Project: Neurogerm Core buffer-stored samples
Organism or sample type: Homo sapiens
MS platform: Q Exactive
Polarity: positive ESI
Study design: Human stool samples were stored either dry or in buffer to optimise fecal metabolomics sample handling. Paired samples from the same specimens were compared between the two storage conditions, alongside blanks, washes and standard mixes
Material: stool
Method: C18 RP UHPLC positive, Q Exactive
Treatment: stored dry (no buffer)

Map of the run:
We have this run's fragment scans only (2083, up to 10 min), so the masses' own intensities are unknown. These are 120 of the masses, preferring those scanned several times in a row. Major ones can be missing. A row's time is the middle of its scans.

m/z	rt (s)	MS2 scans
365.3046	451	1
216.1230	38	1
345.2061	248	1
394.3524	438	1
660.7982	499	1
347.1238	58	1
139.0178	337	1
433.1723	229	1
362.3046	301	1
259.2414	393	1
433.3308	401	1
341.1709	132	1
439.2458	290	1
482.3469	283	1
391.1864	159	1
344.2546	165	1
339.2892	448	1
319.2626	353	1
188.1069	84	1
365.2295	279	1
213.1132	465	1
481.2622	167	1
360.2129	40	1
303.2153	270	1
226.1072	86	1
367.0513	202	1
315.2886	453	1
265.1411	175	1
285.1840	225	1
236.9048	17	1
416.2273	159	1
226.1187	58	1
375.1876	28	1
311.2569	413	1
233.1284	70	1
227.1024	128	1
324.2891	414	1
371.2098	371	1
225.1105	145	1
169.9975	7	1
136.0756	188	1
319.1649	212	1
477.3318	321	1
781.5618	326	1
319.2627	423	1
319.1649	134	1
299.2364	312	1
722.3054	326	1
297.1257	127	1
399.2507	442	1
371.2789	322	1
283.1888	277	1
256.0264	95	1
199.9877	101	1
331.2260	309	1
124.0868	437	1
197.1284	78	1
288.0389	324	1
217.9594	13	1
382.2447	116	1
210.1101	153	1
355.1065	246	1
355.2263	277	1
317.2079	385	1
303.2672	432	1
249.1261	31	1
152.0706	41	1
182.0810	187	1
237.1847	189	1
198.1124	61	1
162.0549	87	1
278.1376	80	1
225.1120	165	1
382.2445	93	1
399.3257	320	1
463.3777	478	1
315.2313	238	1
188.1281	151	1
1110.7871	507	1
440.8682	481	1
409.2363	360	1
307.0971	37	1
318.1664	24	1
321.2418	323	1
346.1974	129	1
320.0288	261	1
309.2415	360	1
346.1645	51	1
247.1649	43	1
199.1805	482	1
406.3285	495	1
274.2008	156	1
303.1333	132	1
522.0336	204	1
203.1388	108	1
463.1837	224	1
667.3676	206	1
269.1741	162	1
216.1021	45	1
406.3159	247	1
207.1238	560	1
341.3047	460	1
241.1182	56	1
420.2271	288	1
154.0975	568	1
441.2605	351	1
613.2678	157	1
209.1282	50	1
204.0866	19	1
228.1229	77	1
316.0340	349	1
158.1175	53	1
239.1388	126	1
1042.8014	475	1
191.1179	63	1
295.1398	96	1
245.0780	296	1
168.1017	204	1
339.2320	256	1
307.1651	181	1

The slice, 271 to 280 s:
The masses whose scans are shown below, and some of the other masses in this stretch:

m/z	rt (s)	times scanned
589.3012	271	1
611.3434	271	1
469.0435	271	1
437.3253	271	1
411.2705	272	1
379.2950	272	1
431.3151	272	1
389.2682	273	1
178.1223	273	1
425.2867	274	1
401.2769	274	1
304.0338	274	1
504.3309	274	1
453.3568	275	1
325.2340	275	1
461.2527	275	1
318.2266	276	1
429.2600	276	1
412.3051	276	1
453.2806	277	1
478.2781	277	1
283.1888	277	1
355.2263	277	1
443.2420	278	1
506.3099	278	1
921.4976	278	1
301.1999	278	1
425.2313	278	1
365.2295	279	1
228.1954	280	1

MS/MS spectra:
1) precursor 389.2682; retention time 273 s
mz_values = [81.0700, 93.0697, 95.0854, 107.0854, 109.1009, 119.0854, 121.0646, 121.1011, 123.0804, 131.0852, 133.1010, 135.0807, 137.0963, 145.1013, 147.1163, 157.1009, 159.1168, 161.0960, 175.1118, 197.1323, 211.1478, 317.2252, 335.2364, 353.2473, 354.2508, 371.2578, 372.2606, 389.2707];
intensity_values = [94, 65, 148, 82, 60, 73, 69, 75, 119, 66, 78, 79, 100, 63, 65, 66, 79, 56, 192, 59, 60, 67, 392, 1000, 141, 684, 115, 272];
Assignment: Composition C24H37O4+; not identified further. (p = 1.00). Class: Steroids and steroid derivatives.
Peak formulas, by exact mass: 81.0700 C6H9+; 93.0697 C7H9+; 95.0854 C7H11+; 107.0854 C8H11+; 109.1009 C8H13+; 119.0854 C9H11+; 121.0646 C8H9O+; 121.1011 C9H13+; 123.0804 C8H11O+; 131.0852 C10H11+; 133.1010 C10H13+; 135.0807 C9H11O+; 137.0963 C9H13O+; 145.1013 C11H13+; 147.1163 C11H15+; 157.1009 C12H13+; 159.1168 C12H15+; 161.0960 C11H13O+; 175.1118 C12H15O+; 197.1323 C15H17+ loss of C9H20O4; 211.1478 C16H19+ loss of C8H18O4; 317.2252 C24H29+; 335.2364 C24H31O+ loss of 3 H2O; 353.2473 C24H33O2+ loss of 2 H2O; 371.2578 C24H35O3+ loss of H2O; 389.2707 precursor

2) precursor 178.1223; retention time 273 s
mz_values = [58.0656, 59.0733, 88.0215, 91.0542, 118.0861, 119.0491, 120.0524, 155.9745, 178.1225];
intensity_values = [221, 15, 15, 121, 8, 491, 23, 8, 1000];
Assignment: Composition C11H16NO+; not identified further. (p = 1.00). Class: Benzene and substituted derivatives.
Peak formulas, by exact mass: 58.0656 C3H8N+ loss of C8H8O; 91.0542 C7H7+ loss of C4H9NO; 119.0491 C8H7O+ loss of C3H9N; 178.1225 precursor
Possible structures for C11H16NO [M]+ (probability): 0.34 (3-formylphenyl)methyl-trimethylazanium, C[N+](C)(C)Cc1cccc(C=O)c1; 0.27 (2-formylphenyl)methyl-trimethylazanium, C[N+](C)(C)Cc1ccccc1C=O; 0.16 trimethyl(phenacyl)azanium, C[N+](C)(C)CC(=O)c1ccccc1; 0.04 (4-formylphenyl)methyl-trimethylazanium, C[N+](C)(C)Cc1ccc(C=O)cc1; 0.19 none of these

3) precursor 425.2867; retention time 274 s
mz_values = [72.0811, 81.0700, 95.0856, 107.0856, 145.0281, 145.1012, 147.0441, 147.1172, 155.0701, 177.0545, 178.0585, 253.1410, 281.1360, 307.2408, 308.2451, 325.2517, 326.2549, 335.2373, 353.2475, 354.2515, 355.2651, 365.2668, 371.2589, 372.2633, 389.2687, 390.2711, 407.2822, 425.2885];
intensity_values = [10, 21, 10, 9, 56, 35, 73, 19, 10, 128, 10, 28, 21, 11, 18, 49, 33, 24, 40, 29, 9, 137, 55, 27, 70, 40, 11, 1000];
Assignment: Ion formula probably C22H42NaO6+.

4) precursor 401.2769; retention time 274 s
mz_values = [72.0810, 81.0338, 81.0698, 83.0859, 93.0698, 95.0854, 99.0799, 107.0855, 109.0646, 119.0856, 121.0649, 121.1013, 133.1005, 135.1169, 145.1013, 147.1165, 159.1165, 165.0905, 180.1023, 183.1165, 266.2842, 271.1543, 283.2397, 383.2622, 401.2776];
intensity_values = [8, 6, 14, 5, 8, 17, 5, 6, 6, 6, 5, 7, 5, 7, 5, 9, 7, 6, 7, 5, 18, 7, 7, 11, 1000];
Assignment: Likely formula C22H38N2O3 ([M+Na]+, ion C22H38N2NaO3+). This ion alone may not settle the call. (p = 0.84).
Peak formulas, by exact mass: 72.0810 C4H10N+; 81.0338 C5H5O+; 81.0698 C6H9+; 83.0859 C6H11+; 93.0698 C7H9+; 95.0854 C7H11+; 99.0799 C6H11O+; 107.0855 C8H11+; 109.0646 C7H9O+; 119.0856 C9H11+; 121.0649 C8H9O+; 121.1013 C9H13+; 133.1005 C10H13+; 135.1169 C10H15+; 145.1013 C11H13+; 147.1165 C11H15+; 159.1165 C12H15+; 165.0905 C10H13O2+; 180.1023 C10H14NO2+; 183.1165 C14H15+; 266.2842 C18H36N+ loss of C4H2NNaO3; 271.1543 C15H22NNaO2+•; 401.2776 precursor

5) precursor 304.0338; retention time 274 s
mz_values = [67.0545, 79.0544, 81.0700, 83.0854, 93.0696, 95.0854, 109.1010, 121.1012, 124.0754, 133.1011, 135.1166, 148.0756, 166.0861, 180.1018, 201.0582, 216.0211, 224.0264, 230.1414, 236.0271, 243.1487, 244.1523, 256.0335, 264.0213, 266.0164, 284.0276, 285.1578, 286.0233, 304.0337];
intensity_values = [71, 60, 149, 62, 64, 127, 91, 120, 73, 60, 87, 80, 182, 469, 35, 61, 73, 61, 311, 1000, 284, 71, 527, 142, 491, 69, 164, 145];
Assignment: Neutral losses: H2O to 286.0233, HF to 284.0276. Small ions: 95.0854 C7H11+, 93.0696 C7H9+, 83.0854 C6H11+, 81.0700 C6H9+, 79.0544 C6H7+, 67.0545 C5H7+. Formula: undetermined. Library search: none.

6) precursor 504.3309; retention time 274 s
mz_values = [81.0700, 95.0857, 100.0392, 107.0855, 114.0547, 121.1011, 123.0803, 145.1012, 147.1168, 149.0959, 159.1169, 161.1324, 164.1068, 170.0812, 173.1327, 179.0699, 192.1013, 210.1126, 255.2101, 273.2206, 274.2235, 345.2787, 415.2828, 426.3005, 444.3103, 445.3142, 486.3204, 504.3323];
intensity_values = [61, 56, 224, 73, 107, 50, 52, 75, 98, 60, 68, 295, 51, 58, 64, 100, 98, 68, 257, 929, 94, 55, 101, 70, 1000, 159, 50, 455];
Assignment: Composition C29H46NO6+; not identified further. (p = 1.00). Class: Steroids and steroid derivatives.
Peak formulas, by exact mass: 81.0700 C6H9+; 95.0857 C7H11+; 100.0392 C4H6NO2+; 107.0855 C8H11+; 114.0547 C5H8NO2+; 121.1011 C9H13+; 123.0803 C8H11O+; 145.1012 C11H13+; 147.1168 C11H15+; 149.0959 C10H13O+; 159.1169 C12H15+; 161.1324 C12H17+; 164.1068 C10H14NO+; 170.0812 C8H12NO3+; 173.1327 C13H17+; 179.0699 C10H11O3+; 192.1013 C11H14NO2+; 210.1126 C11H16NO3+; 255.2101 C19H27+; 273.2206 C19H29O+; 345.2787 C23H37O2+ loss of C6H9NO4; 415.2828 C26H39O4+ loss of C3H7NO2; 426.3005 C27H40NO3+ loss of C2H6O3; 444.3103 C27H42NO4+ loss of C2H4O2; 486.3204 C29H44NO5+ loss of H2O; 504.3323 precursor

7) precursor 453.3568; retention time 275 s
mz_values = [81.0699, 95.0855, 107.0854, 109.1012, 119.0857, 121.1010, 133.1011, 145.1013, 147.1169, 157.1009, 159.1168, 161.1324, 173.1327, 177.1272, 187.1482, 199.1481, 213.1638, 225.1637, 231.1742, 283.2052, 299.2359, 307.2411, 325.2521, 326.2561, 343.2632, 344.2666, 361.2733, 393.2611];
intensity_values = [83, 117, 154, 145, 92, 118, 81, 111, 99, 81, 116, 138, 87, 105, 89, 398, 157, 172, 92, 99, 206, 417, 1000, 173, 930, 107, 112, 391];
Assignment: Composition C27H49O5+; not identified further. Some main peaks are unassigned, so the spectrum may be mixed.

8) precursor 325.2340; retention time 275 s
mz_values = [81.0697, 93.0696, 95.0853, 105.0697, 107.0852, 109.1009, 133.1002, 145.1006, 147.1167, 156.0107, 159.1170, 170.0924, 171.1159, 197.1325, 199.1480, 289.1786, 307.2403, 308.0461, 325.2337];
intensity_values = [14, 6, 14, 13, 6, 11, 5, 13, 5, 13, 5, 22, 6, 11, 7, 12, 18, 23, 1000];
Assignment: Small ions: 170.0924 C7H12N3O2+, 109.1009 C8H13+, 107.0852 C8H11+, 105.0697 C8H9+, 95.0853 C7H11+, 93.0696 C7H9+, 81.0697 C6H9+. Formula: undetermined. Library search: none.

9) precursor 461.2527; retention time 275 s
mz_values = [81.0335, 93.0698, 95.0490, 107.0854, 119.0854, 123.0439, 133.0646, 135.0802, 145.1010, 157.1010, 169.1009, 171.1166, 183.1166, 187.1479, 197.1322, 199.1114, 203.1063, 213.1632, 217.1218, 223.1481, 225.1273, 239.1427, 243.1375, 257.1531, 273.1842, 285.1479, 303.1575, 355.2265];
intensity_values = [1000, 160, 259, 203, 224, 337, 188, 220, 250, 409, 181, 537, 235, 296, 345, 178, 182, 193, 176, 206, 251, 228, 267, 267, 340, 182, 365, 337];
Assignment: Likely formula C26H36O7 ([M+H]+, ion C26H37O7+). (p = 0.93).
Peak formulas, by exact mass: 81.0335 C5H5O+; 93.0698 C7H9+; 95.0490 C6H7O+; 107.0854 C8H11+; 119.0854 C9H11+; 123.0439 C7H7O2+; 133.0646 C9H9O+; 135.0802 C9H11O+; 145.1010 C11H13+; 157.1010 C12H13+; 169.1009 C13H13+; 171.1166 C13H15+; 183.1166 C14H15+; 187.1479 C14H19+; 197.1322 C15H17+; 199.1114 C14H15O+; 203.1063 C13H15O2+; 213.1632 C16H21+; 217.1218 C14H17O2+; 223.1481 C17H19+; 225.1273 C16H17O+; 239.1427 C17H19O+; 243.1375 C16H19O2+; 257.1531 C17H21O2+; 273.1842 C18H25O2+ loss of C8H12O5; 285.1479 C18H21O3+ loss of C8H16O4; 355.2265 C23H31O3+ loss of C3H6O4

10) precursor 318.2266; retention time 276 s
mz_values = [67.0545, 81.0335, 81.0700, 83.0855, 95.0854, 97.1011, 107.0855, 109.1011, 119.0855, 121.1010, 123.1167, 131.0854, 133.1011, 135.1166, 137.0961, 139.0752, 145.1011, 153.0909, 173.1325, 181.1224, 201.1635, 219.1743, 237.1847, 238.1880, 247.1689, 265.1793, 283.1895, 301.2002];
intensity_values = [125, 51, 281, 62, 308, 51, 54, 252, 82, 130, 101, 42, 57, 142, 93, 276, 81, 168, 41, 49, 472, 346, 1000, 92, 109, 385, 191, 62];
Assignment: Likely formula C16H28O5 ([M+NH4]+, ion C16H32NO5+). (p = 0.99).
Peak formulas, by exact mass: 67.0545 C5H7+; 81.0335 C5H5O+; 81.0700 C6H9+; 83.0855 C6H11+; 95.0854 C7H11+; 97.1011 C7H13+; 107.0855 C8H11+; 109.1011 C8H13+; 119.0855 C9H11+; 121.1010 C9H13+; 123.1167 C9H15+ loss of C7H17NO5; 131.0854 C10H11+; 133.1011 C10H13+; 135.1166 C10H15+; 137.0961 C9H13O+; 139.0752 C8H11O2+; 145.1011 C11H13+; 153.0909 C9H13O2+; 173.1325 C13H17+; 201.1635 C15H21+; 219.1743 C15H23O+; 237.1847 C15H25O2+; 247.1689 C16H23O2+; 265.1793 C16H25O3+ loss of 2 H2O + NH3; 283.1895 C16H27O4+ loss of H2O + NH3; 301.2002 C16H29O5+ loss of NH3

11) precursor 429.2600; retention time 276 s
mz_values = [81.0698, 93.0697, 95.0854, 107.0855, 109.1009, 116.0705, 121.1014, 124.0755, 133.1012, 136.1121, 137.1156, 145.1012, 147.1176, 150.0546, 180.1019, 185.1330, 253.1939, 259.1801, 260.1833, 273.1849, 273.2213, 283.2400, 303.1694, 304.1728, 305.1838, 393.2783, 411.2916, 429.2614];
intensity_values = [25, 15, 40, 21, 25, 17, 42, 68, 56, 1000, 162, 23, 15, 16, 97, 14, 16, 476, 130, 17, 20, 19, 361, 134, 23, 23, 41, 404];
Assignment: Composition C24H38NaO5+; not identified further. This ion alone may not settle the call. Some main peaks are unassigned, so the spectrum may be mixed.

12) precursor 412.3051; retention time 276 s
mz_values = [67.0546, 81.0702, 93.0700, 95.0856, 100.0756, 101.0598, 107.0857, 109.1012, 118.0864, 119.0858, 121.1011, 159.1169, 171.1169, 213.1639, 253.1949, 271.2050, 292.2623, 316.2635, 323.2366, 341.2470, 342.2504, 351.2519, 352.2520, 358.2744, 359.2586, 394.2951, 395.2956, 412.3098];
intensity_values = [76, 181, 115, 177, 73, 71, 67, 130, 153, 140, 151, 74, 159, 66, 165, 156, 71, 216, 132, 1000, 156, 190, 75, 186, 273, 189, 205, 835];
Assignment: Composition C23H42NO5+; not identified further. (p = 0.97).
Peak formulas, by exact mass: 67.0546 C5H7+; 81.0702 C6H9+; 93.0700 C7H9+; 95.0856 C7H11+; 100.0756 C5H10NO+; 101.0598 C5H9O2+; 107.0857 C8H11+; 109.1012 C8H13+; 118.0864 C5H12NO2+; 119.0858 C9H11+; 121.1011 C9H13+; 159.1169 C12H15+; 171.1169 C13H15+; 213.1639 C16H21+; 292.2623 C19H34NO+ loss of C4H8O4; 316.2635 C21H34NO+; 323.2366 C23H31O+; 341.2470 C23H33O2+; 351.2519 C21H35O4+ loss of C2H7NO; 358.2744 C23H36NO2+ loss of 3 H2O; 359.2586 C23H35O3+ loss of 2 H2O + NH3; 394.2951 C23H40NO4+ loss of H2O; 412.3098 precursor
Possible structures for C23H38O5 [M+NH4]+ (probability): 0.16 CC12CCC(O)CC1CC(O)C1C2CC(O)C2(C)C(CCCC(=O)O)CCC12; 0.13 CC(CCC(=O)O)C1CCC2C1C(O)CC1C2C(O)CC2CC(O)CCC21C; 0.12 Norcholic acid, CC(CC(=O)O)C1CCC2C3C(O)CC4CC(O)CCC4(C)C3CC(O)C12C; 0.05 Noravicholic acid, CC(CC(=O)O)C1C(O)CC2C3C(O)CC4CC(O)CCC4(C)C3CCC21C; 0.05 CC(CCC(=O)O)C1CCC2C3C(O)CC4CC(O)CCC4C3CC(O)C12C; 0.49 none of these

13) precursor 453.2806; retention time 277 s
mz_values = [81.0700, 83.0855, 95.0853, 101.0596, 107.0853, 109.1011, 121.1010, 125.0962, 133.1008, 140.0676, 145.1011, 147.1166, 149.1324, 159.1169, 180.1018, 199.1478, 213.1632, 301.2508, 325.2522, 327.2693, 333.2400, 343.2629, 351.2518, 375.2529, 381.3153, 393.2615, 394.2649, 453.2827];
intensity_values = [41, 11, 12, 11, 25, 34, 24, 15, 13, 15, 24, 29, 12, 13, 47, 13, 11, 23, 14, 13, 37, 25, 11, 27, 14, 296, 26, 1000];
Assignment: Likely formula C23H42O7 ([M+Na]+, ion C23H42NaO7+). This scan alone may not settle the call. (p = 0.80).
Peak formulas, by exact mass: 81.0700 C6H9+; 95.0853 C7H11+; 107.0853 C8H11+; 109.1011 C8H13+; 121.1010 C9H13+; 125.0962 C8H13O+; 133.1008 C10H13+; 145.1011 C11H13+; 147.1166 C11H15+; 159.1169 C12H15+; 199.1478 C15H19+; 301.2508 C19H34NaO+ loss of C4H8O6; 333.2400 C19H34NaO3+ loss of C4H8O4; 375.2529 C23H35O4+; 393.2615 C21H38NaO5+ loss of C2H4O2; 453.2827 precursor

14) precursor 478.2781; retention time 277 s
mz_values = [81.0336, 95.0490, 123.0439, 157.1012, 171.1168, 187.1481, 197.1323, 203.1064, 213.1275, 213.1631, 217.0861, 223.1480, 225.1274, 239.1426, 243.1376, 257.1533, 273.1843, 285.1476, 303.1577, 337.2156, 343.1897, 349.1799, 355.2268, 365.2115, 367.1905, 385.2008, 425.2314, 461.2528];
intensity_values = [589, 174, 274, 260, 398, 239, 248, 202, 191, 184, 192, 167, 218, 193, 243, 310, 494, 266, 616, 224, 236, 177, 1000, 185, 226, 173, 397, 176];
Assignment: Comes out with scan 9, and together they fit one molecule, C26H36O7, as [M+H]+ there and [M+NH4]+ here. That would make the ion C26H40NO7+.
Peak formulas, by exact mass: 81.0336 C5H5O+; 95.0490 C6H7O+; 123.0439 C7H7O2+; 157.1012 C12H13+; 171.1168 C13H15+; 187.1481 C14H19+; 197.1323 C15H17+; 203.1064 C13H15O2+; 213.1275 C15H17O+; 213.1631 C16H21+; 217.0861 C13H13O3+; 223.1480 C17H19+; 225.1274 C16H17O+; 239.1426 C17H19O+; 243.1376 C16H19O2+; 257.1533 C17H21O2+; 273.1843 C18H25O2+; 285.1476 C18H21O3+ loss of C8H19NO4; 303.1577 C18H23O4+ loss of C8H17NO3; 337.2156 C23H29O2+; 343.1897 C21H27O4+ loss of C5H13NO3; 349.1799 C23H25O3+; 355.2268 C23H31O3+ loss of C3H9NO4; 365.2115 C24H29O3+; 367.1905 C23H27O4+; 385.2008 C23H29O5+; 425.2314 C26H33O5+ loss of 2 H2O + NH3; 461.2528 C26H37O7+ loss of NH3

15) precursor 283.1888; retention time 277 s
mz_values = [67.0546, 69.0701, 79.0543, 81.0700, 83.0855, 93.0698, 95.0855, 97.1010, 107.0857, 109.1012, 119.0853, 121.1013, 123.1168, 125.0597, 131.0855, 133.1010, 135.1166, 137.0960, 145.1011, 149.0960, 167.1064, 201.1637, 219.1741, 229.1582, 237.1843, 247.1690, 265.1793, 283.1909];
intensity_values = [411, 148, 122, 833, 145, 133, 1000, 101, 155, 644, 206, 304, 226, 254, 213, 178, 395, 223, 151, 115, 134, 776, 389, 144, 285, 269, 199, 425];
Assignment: Appears at about the same time as scan 10, and the two masses fit one molecule, C16H28O5, as [M+NH4]+ there and [M+H-H2O]+ here. That would make the ion C16H27O4+.
Peak formulas, by exact mass: 67.0546 C5H7+; 69.0701 C5H9+; 79.0543 C6H7+; 81.0700 C6H9+; 83.0855 C6H11+; 93.0698 C7H9+ loss of C9H18O4; 95.0855 C7H11+ loss of C9H16O4; 97.1010 C7H13+ loss of C9H14O4; 107.0857 C8H11+ loss of C8H16O4; 109.1012 C8H13+ loss of C8H14O4; 119.0853 C9H11+ loss of C7H16O4; 121.1013 C9H13+ loss of C7H14O4; 123.1168 C9H15+ loss of C7H12O4; 125.0597 C7H9O2+ loss of C9H18O2; 131.0855 C10H11+; 133.1010 C10H13+ loss of C6H14O4; 135.1166 C10H15+ loss of C6H12O4; 137.0960 C9H13O+ loss of C7H14O3; 145.1011 C11H13+; 201.1637 C15H21+; 219.1741 C15H23O+ loss of CH2O2 + H2O; 247.1690 C16H23O2+ loss of 2 H2O; 265.1793 C16H25O3+ loss of H2O; 283.1909 precursor

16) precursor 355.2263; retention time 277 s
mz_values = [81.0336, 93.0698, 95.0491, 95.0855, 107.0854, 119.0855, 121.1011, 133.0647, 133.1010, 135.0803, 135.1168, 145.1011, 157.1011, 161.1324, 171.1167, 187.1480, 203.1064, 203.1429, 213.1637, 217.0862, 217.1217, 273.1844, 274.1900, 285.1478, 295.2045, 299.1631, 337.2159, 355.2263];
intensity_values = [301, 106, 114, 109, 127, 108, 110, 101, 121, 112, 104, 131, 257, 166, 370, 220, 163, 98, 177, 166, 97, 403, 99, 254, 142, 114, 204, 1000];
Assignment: Composition C23H31O3+; not identified further. (p = 0.98).
Peak formulas, by exact mass: 81.0336 C5H5O+; 93.0698 C7H9+; 95.0491 C6H7O+; 95.0855 C7H11+; 107.0854 C8H11+; 119.0855 C9H11+; 121.1011 C9H13+; 133.0647 C9H9O+; 133.1010 C10H13+; 135.0803 C9H11O+; 135.1168 C10H15+; 145.1011 C11H13+; 157.1011 C12H13+ loss of C11H18O3; 161.1324 C12H17+ loss of C11H14O3; 171.1167 C13H15+ loss of C10H16O3; 187.1480 C14H19+ loss of C9H12O3; 203.1064 C13H15O2+ loss of C10H16O; 203.1429 C14H19O+ loss of C9H12O2; 213.1637 C16H21+ loss of C7H10O3; 217.0862 C13H13O3+ loss of C10H18; 217.1217 C14H17O2+ loss of C9H14O; 273.1844 C18H25O2+ loss of C5H6O; 285.1478 C18H21O3+ loss of C5H10; 295.2045 C21H27O+ loss of C2H4O2; 299.1631 C19H23O3+ loss of C4H8; 337.2159 C23H29O2+ loss of H2O; 355.2263 precursor

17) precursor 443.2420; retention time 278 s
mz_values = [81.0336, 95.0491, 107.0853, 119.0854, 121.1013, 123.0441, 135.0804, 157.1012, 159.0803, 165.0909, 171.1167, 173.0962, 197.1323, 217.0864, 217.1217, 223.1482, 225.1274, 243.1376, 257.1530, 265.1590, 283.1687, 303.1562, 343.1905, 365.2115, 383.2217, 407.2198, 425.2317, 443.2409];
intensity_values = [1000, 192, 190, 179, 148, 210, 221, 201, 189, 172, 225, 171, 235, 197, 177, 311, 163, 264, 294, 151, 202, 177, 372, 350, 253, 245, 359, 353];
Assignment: Composition C26H35O6+; not identified further. (p = 0.95).
Peak formulas, by exact mass: 81.0336 C5H5O+; 95.0491 C6H7O+; 107.0853 C8H11+; 119.0854 C9H11+; 121.1013 C9H13+; 123.0441 C7H7O2+; 135.0804 C9H11O+; 157.1012 C12H13+; 159.0803 C11H11O+; 165.0909 C10H13O2+; 171.1167 C13H15+; 173.0962 C12H13O+; 197.1323 C15H17+; 217.0864 C13H13O3+; 217.1217 C14H17O2+; 223.1482 C17H19+; 225.1274 C16H17O+; 243.1376 C16H19O2+; 257.1530 C17H21O2+ loss of C9H14O4; 265.1590 C19H21O+ loss of C7H14O5; 283.1687 C19H23O2+ loss of C7H12O4; 343.1905 C21H27O4+ loss of C5H8O2; 365.2115 C24H29O3+ loss of C2H6O3; 383.2217 C24H31O4+ loss of C2H4O2; 407.2198 C26H31O4+ loss of 2 H2O; 425.2317 C26H33O5+ loss of H2O; 443.2409 precursor

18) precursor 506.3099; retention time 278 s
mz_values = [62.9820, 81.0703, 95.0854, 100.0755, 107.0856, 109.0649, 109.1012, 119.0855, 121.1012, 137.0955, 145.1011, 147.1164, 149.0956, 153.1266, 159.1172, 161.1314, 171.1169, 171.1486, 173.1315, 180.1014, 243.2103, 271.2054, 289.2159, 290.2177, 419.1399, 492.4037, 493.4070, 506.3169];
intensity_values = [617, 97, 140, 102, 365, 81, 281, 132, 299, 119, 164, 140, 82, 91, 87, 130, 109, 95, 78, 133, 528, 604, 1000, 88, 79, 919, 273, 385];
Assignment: Ion formula probably C28H44NO7+. (p = 0.59).
Peak formulas, by exact mass: 81.0703 C6H9+; 95.0854 C7H11+; 100.0755 C5H10NO+; 107.0856 C8H11+; 109.0649 C7H9O+; 109.1012 C8H13+; 119.0855 C9H11+; 121.1012 C9H13+; 137.0955 C9H13O+; 145.1011 C11H13+; 147.1164 C11H15+; 149.0956 C10H13O+; 153.1266 C10H17O+; 159.1172 C12H15+; 171.1169 C13H15+; 173.1315 C13H17+; 180.1014 C10H14NO2+; 243.2103 C18H27+; 271.2054 C19H27O+; 289.2159 C19H29O2+; 506.3169 precursor

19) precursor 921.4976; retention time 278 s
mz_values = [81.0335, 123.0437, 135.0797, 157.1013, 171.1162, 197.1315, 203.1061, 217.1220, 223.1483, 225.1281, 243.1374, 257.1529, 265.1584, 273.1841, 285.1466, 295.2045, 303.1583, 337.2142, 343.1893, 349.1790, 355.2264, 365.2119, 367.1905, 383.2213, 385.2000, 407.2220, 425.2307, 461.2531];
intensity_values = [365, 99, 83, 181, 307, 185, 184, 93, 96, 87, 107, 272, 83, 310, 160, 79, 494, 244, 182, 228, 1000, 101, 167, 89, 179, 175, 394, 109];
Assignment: Comes out with scan 9, and the two masses fit one molecule, C26H36O7, as [M+H]+ there and [2M+H]+ here. That would make the ion C52H73O14+.
Peak formulas, by exact mass: 81.0335 C5H5O+; 123.0437 C7H7O2+; 135.0797 C9H11O+; 157.1013 C12H13+; 171.1162 C13H15+; 197.1315 C15H17+; 203.1061 C13H15O2+; 217.1220 C14H17O2+; 223.1483 C17H19+; 225.1281 C16H17O+; 243.1374 C16H19O2+; 257.1529 C17H21O2+; 265.1584 C19H21O+; 273.1841 C18H25O2+; 295.2045 C21H27O+; 303.1583 C18H23O4+; 343.1893 C21H27O4+; 349.1790 C23H25O3+; 355.2264 C23H31O3+; 365.2119 C24H29O3+; 367.1905 C23H27O4+; 383.2213 C24H31O4+; 385.2000 C23H29O5+; 407.2220 C26H31O4+; 425.2307 C26H33O5+; 461.2531 C26H37O7+

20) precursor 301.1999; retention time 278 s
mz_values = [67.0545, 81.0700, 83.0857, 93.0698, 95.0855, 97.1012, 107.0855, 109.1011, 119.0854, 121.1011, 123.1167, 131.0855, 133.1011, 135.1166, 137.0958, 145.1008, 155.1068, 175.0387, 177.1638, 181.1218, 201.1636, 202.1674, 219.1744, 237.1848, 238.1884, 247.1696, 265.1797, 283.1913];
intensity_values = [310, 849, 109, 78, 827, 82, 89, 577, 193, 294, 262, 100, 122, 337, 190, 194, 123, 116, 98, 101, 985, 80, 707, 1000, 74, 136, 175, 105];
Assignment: Appears at about the same time as scan 10, and together they fit one molecule, C16H28O5, as [M+NH4]+ there and [M+H]+ here. That would make the ion C16H29O5+.
Peak formulas, by exact mass: 67.0545 C5H7+; 81.0700 C6H9+; 83.0857 C6H11+; 93.0698 C7H9+; 95.0855 C7H11+; 97.1012 C7H13+; 107.0855 C8H11+ loss of C8H18O5; 109.1011 C8H13+ loss of C8H16O5; 119.0854 C9H11+; 121.1011 C9H13+ loss of C7H16O5; 123.1167 C9H15+ loss of C7H14O5; 131.0855 C10H11+; 133.1011 C10H13+; 135.1166 C10H15+ loss of C6H14O5; 137.0958 C9H13O+ loss of C7H16O4; 145.1008 C11H13+; 155.1068 C9H15O2+ loss of C7H14O3; 181.1218 C11H17O2+ loss of C5H12O3; 201.1636 C15H21+; 219.1744 C15H23O+; 237.1848 C15H25O2+ loss of CH2O2 + H2O; 247.1696 C16H23O2+ loss of 3 H2O; 265.1797 C16H25O3+ loss of 2 H2O; 283.1913 C16H27O4+ loss of H2O

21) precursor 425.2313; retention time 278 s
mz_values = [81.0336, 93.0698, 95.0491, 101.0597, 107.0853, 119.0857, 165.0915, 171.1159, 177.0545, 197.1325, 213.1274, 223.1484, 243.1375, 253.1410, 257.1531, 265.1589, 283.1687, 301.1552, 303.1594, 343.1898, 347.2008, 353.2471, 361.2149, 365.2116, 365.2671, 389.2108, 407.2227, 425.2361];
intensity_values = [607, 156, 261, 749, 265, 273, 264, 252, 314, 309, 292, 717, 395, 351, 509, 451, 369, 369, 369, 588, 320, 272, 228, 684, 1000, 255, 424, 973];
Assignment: Ion formula probably C26H33O5+. (p = 0.61).
Peak formulas, by exact mass: 81.0336 C5H5O+; 93.0698 C7H9+; 95.0491 C6H7O+; 101.0597 C5H9O2+; 107.0853 C8H11+; 119.0857 C9H11+; 165.0915 C10H13O2+; 171.1159 C13H15+; 177.0545 C10H9O3+; 197.1325 C15H17+; 213.1274 C15H17O+; 223.1484 C17H19+; 243.1375 C16H19O2+ loss of C10H14O3; 257.1531 C17H21O2+ loss of C9H12O3; 265.1589 C19H21O+ loss of C7H12O4; 283.1687 C19H23O2+ loss of C7H10O3; 303.1594 C18H23O4+ loss of C8H10O; 343.1898 C21H27O4+ loss of C5H6O; 347.2008 C24H27O2+ loss of C2H6O3; 353.2471 C24H33O2+ loss of C2O3; 361.2149 C25H29O2+ loss of CH2O2 + H2O; 365.2116 C24H29O3+ loss of C2H4O2; 389.2108 C26H29O3+ loss of 2 H2O; 407.2227 C26H31O4+ loss of H2O; 425.2361 precursor
Possible structures (probability): 0.07 CC(=O)OC1CCC2(C)C(CCC3C4=CC(=O)C(c5ccc(=O)oc5)C4(C)CCC32)C1 as [M+H]+; 0.06 Cinobufagin, CC(=O)OC1C(c2ccc(=O)oc2)C2(C)CCC3C(CCC4CC(O)CCC43C)C23OC13 as [M+H-H2O]+; 0.87 none of these

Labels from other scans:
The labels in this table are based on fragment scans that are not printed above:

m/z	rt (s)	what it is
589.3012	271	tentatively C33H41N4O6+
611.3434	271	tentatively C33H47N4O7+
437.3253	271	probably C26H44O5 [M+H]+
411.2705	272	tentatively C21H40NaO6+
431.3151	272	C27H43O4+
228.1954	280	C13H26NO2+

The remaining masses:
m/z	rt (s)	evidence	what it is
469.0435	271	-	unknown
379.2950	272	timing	probably [M+H]+ of the molecule that gives 401.2769 (C22H38N2O3)
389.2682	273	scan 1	C24H37O4+
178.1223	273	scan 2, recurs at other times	C11H16NO+ (perhaps background, or a peak's tail)
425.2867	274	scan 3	tentatively C22H42NaO6+
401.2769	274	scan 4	probably C22H38N2O3 [M+Na]+
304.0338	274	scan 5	unknown
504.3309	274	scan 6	C29H46NO6+
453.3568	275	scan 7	probably C27H49O5+ (the spectrum may be mixed)
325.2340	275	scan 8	unknown
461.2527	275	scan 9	probably C26H36O7 [M+H]+
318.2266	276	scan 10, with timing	probably [M+NH4]+ of the molecule that gives 301.1999 (C16H28O5)
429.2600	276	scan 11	probably C24H38NaO5+ (the spectrum may be mixed)
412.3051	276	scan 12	C23H42NO5+
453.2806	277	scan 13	probably C23H42O7 [M+Na]+
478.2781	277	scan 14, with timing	probably [M+NH4]+ of the molecule that gives 461.2527 (C26H36O7)
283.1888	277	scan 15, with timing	probably [M+H-H2O]+ of the molecule that gives 301.1999 (C16H28O5)
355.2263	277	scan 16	C23H31O3+
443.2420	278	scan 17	C26H35O6+
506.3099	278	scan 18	tentatively C28H44NO7+
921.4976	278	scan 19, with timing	probably [2M+H]+ of the molecule that gives 461.2527 (C26H36O7)
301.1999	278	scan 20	probably C16H28O5 [M+H]+
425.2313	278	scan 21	tentatively C26H33O5+
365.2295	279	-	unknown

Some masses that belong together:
- At 274 s, 2 masses probably come from one molecule, C22H38N2O3: 401.2769 [M+Na]+ and 379.2950 [M+H]+.
- At 275 s, 3 masses probably come from one molecule, C26H36O7: 461.2527 [M+H]+, 478.2781 [M+NH4]+ and 921.4976 [2M+H]+.
- At 278 s, 3 masses probably come from one molecule, C16H28O5: 301.1999 [M+H]+, 318.2266 [M+NH4]+ and 283.1888 [M+H-H2O]+.